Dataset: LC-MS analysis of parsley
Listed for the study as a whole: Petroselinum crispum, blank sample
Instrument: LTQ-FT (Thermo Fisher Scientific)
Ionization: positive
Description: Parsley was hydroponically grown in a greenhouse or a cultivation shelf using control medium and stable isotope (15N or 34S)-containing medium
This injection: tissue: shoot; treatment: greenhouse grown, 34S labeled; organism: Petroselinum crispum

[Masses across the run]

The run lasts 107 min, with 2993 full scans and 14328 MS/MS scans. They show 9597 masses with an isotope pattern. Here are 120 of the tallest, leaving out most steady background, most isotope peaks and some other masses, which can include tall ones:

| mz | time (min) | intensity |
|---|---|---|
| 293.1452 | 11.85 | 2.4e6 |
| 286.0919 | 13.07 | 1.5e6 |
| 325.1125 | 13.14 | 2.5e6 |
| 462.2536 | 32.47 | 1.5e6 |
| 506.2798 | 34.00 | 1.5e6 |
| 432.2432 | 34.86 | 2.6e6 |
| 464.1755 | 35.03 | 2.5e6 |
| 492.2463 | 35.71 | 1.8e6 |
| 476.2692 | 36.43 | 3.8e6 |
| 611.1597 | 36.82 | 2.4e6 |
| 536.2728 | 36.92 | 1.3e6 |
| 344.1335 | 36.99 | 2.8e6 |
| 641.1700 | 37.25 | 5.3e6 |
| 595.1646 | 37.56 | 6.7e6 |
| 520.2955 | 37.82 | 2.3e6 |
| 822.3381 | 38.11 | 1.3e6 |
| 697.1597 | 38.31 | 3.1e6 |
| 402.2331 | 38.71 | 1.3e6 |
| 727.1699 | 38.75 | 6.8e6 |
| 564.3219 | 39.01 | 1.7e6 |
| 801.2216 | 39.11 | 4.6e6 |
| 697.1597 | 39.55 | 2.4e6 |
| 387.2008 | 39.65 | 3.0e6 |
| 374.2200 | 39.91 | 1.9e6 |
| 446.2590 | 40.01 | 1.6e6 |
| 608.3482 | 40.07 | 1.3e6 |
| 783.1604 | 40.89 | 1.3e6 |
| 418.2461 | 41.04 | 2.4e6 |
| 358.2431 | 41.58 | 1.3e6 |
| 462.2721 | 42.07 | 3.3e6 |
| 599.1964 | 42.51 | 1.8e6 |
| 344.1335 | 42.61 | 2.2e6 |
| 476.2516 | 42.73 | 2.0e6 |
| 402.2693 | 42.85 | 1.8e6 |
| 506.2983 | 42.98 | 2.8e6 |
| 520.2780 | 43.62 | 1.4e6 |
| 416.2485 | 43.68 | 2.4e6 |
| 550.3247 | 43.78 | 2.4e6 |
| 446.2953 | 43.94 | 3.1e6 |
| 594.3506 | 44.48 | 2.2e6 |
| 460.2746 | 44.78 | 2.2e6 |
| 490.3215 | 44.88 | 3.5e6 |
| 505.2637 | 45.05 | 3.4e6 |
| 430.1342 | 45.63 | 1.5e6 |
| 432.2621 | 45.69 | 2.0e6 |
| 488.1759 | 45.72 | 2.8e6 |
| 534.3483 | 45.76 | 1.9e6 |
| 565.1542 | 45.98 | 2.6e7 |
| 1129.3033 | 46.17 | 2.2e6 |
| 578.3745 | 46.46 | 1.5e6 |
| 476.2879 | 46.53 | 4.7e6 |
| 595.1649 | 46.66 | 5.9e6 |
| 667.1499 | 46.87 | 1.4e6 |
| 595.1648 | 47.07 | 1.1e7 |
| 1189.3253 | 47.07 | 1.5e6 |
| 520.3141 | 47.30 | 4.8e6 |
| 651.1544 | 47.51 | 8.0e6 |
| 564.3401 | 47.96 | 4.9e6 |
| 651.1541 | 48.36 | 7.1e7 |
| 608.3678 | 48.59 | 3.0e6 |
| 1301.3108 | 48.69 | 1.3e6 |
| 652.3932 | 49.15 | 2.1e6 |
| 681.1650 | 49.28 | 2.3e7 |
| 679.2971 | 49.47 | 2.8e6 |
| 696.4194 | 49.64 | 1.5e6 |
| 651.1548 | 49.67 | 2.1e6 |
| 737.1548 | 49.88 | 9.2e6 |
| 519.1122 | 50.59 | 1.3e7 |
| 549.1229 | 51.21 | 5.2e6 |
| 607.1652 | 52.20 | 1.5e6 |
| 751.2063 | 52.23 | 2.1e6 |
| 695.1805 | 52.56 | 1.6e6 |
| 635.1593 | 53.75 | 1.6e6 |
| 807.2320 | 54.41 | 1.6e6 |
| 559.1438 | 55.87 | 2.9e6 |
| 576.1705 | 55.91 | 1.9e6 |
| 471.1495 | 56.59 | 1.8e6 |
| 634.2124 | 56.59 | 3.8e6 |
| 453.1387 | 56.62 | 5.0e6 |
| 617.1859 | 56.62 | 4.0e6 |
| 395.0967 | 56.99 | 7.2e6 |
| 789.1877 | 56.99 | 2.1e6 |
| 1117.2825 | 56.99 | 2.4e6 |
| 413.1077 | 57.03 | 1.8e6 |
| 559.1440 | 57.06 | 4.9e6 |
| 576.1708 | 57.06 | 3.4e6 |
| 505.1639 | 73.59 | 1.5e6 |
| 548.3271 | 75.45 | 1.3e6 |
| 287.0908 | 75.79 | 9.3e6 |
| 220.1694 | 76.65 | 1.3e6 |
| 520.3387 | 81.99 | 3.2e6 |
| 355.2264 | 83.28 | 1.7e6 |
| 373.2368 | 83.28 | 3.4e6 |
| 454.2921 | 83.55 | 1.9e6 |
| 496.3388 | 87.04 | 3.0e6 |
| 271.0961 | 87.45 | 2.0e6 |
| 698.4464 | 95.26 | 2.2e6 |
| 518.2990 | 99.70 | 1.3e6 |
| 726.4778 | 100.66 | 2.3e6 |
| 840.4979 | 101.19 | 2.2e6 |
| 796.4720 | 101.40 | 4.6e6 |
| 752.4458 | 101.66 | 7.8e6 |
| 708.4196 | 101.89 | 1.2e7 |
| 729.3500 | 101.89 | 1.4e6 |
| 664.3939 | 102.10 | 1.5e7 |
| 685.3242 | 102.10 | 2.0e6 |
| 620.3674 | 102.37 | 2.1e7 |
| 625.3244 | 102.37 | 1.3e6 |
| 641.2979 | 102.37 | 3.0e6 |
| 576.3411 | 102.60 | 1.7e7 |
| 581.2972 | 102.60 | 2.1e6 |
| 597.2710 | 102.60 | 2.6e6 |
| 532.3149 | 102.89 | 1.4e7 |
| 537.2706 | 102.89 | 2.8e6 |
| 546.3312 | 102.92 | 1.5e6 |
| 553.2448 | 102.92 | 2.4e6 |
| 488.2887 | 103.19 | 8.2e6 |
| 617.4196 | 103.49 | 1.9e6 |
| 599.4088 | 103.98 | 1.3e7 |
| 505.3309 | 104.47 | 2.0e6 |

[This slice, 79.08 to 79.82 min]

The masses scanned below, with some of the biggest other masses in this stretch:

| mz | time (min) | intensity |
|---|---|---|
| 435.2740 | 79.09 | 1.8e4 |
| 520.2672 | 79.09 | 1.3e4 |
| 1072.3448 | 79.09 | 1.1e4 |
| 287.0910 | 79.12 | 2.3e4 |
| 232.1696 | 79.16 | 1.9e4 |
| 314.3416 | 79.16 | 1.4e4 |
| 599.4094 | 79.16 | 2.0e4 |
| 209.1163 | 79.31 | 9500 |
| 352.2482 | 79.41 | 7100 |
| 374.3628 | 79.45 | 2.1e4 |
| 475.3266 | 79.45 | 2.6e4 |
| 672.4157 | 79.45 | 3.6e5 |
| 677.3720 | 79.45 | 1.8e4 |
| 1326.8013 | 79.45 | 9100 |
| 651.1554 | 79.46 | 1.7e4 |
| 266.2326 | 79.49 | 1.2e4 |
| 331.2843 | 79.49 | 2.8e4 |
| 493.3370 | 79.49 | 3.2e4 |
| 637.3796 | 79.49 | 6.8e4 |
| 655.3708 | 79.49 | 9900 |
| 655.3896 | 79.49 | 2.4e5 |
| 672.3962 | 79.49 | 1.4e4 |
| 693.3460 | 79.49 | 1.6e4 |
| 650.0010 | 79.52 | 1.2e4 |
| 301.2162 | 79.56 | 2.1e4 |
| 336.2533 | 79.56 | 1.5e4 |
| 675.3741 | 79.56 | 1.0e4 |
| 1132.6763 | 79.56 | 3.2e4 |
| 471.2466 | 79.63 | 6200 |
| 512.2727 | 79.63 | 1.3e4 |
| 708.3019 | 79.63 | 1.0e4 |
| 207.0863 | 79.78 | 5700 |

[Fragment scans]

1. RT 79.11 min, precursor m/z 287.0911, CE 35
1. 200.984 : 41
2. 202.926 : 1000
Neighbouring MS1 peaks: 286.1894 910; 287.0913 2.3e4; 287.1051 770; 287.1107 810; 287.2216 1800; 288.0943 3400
Ion formula probably C16H15O5+. This scan alone may not settle the call. Much of the strong signal is not assigned to this ion.

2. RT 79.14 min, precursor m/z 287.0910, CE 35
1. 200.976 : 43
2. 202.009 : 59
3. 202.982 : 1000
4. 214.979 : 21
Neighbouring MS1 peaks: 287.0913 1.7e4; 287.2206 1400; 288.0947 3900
Ion formula probably C16H15O5+. This scan alone may not settle the call. Much of the strong signal is not assigned to this ion.

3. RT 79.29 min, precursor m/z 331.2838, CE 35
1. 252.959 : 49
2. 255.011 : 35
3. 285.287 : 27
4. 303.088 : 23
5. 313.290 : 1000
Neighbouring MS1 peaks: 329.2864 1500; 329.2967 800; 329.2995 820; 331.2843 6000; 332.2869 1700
Ion formula probably C19H39O4+. This scan alone may not settle the call. Much of the strong signal is not assigned to this ion.

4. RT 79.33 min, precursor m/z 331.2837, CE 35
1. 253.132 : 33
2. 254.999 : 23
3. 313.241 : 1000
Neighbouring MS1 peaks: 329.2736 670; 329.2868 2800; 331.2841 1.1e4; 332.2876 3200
Ion formula probably C19H39O4+. This scan alone may not settle the call. Much of the strong signal is not assigned to this ion.

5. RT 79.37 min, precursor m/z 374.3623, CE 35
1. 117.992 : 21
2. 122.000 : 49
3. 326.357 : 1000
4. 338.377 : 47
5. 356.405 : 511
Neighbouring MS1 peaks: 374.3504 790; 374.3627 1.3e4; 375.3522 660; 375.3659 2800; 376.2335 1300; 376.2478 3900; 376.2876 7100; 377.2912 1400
Ion formula probably C22H48NO3+. This scan alone may not settle the call.

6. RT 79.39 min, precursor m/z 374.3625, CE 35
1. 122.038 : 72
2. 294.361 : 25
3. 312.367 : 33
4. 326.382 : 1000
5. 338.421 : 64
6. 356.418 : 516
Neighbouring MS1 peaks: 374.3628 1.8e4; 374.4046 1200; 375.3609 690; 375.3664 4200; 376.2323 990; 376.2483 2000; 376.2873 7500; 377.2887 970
Ion formula probably C22H48NO3+. This scan alone may not settle the call. Much of the strong signal is not assigned to this ion.

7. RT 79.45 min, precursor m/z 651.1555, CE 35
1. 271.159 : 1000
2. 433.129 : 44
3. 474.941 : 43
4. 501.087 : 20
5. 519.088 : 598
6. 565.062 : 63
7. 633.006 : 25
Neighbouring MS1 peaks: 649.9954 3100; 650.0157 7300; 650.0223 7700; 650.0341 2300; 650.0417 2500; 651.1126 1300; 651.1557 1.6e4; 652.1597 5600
The ion is C29H31O17+. This scan alone may not settle the call. Much of the strong signal is not assigned to this ion.

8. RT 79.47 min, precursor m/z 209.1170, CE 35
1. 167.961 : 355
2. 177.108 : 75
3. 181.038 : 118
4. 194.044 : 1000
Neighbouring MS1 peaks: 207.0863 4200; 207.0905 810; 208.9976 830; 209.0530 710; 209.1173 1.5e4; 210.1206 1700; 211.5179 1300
Ion formula probably C12H17O3+. Much of the strong signal is not assigned to this ion.

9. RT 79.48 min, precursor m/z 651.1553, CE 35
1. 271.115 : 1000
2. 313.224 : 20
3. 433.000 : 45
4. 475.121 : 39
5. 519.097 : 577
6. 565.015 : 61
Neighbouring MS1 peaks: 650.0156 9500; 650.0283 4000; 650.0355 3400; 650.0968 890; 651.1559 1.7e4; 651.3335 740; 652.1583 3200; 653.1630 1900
The ion is C29H31O17+. This scan alone may not settle the call.

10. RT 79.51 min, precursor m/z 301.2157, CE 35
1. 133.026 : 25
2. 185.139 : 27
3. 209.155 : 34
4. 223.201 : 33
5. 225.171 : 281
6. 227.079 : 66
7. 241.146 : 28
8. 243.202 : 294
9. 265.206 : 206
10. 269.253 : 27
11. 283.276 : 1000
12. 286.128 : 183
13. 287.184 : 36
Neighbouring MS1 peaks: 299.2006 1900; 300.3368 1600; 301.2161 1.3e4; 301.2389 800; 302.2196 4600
Ion formula probably C20H29O2+. This scan alone may not settle the call. Much of the strong signal is not assigned to this ion.

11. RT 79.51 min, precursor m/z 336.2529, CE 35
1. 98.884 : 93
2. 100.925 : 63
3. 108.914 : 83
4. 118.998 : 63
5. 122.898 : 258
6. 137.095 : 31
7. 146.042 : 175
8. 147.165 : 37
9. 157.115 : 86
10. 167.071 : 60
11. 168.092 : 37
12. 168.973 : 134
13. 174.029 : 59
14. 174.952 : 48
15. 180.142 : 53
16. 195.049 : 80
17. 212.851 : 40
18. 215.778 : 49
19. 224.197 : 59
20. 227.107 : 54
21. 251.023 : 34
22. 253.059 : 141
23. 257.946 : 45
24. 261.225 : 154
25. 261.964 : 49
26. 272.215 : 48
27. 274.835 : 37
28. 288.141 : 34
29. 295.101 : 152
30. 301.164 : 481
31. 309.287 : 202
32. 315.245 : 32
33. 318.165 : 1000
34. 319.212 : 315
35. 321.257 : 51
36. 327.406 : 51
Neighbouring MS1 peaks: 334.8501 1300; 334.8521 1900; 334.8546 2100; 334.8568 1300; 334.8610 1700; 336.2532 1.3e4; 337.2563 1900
Ion formula probably C20H34NO3+. Much of the strong signal is not assigned to this ion.

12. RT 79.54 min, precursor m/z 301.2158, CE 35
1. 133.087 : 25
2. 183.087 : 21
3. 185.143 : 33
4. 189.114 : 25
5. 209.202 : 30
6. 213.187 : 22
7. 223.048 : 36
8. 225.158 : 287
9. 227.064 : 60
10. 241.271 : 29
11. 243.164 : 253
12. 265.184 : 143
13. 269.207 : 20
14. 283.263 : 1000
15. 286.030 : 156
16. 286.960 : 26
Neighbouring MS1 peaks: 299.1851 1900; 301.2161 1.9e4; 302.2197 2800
Ion formula probably C20H29O2+. This scan alone may not settle the call. Much of the strong signal is not assigned to this ion.

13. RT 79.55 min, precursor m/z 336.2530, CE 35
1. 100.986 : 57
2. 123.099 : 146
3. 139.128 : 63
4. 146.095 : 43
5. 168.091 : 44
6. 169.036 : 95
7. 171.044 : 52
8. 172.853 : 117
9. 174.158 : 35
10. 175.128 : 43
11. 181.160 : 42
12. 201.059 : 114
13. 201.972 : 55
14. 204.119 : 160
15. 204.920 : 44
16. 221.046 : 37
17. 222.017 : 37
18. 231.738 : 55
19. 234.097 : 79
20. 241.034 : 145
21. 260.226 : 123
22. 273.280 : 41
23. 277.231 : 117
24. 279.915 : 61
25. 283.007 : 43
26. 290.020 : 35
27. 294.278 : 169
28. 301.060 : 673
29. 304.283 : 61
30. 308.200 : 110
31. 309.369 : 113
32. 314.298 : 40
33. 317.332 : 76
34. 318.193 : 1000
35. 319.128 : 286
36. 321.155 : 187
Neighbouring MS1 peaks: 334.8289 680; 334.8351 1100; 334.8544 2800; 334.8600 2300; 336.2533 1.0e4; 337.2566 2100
Ion formula probably C20H34NO3+. Much of the strong signal is not assigned to this ion.

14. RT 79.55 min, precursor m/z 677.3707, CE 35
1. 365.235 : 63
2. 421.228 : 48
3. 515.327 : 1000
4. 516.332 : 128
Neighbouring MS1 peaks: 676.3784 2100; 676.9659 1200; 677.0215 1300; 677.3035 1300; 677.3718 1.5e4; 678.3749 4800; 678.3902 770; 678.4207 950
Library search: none. Ranked ion formulas (unconfirmed): C35H60NaO7P2+ 0.16.

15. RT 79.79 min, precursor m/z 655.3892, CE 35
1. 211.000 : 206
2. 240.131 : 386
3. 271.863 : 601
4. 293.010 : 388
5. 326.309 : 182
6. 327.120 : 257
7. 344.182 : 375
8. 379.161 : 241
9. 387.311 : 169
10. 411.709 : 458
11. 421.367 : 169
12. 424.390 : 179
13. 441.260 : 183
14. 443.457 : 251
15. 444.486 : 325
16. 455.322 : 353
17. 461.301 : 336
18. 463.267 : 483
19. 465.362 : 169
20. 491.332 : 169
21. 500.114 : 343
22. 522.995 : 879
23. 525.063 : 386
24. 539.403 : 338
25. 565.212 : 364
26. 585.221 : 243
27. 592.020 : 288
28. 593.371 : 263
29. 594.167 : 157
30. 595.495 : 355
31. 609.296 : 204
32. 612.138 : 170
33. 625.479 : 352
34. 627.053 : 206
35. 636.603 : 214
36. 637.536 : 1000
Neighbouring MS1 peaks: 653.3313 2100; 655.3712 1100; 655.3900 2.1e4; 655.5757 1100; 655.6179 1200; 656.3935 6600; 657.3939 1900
Ion formula probably C31H59O14+. Another ion of the same compound would help confirm this. Much of the strong signal is not assigned to this ion.

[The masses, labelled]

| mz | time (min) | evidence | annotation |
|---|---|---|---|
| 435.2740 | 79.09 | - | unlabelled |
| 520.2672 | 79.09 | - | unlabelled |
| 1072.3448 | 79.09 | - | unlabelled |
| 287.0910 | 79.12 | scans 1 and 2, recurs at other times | tentatively C16H15O5+ (the spectrum may be mixed) (perhaps background, or a peak's tail) |
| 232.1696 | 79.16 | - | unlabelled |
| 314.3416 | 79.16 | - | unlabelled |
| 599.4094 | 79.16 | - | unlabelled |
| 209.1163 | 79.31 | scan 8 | tentatively C12H17O3+ (the spectrum may be mixed) |
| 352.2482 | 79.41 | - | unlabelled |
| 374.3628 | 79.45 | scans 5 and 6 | tentatively C22H48NO3+ |
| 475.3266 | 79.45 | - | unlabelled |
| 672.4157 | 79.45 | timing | probably [M+NH4]+ of the molecule that gives 655.3896 (tentatively C31H58O14) |
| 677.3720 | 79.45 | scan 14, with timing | probably [M+Na]+ of the molecule that gives 655.3896 (tentatively C31H58O14) |
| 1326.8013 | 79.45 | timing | probably [2M+NH4]+ of the molecule that gives 655.3896 (tentatively C31H58O14) |
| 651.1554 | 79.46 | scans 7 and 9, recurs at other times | probably C29H31O17+ (the spectrum may be mixed) (perhaps background, or a peak's tail) |
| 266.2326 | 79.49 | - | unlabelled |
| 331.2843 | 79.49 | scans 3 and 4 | tentatively C19H39O4+ (the spectrum may be mixed) |
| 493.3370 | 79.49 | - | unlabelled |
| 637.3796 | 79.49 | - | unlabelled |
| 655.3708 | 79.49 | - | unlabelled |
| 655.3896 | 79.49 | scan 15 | tentatively C31H59O14+ (the spectrum may be mixed), which with 677.3720, 672.4157, 693.3460 and 1326.8013 fits [M+H]+ of C31H58O14 |
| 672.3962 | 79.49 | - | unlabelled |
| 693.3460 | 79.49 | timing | probably [M+K]+ of the molecule that gives 655.3896 (tentatively C31H58O14) |
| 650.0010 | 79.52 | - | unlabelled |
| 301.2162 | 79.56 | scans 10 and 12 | tentatively C20H29O2+ (the spectrum may be mixed) |
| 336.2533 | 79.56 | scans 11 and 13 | tentatively C20H34NO3+ (the spectrum may be mixed) |
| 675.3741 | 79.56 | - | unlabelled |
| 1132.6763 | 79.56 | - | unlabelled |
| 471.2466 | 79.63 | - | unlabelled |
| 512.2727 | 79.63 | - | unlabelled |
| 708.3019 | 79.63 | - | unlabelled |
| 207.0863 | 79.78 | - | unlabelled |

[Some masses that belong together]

- At 79.49 min, 5 masses probably come from one molecule, C31H58O14: 655.3896 [M+H]+, 677.3720 [M+Na]+, 672.4157 [M+NH4]+, 693.3460 [M+K]+ and 1326.8013 [2M+NH4]+.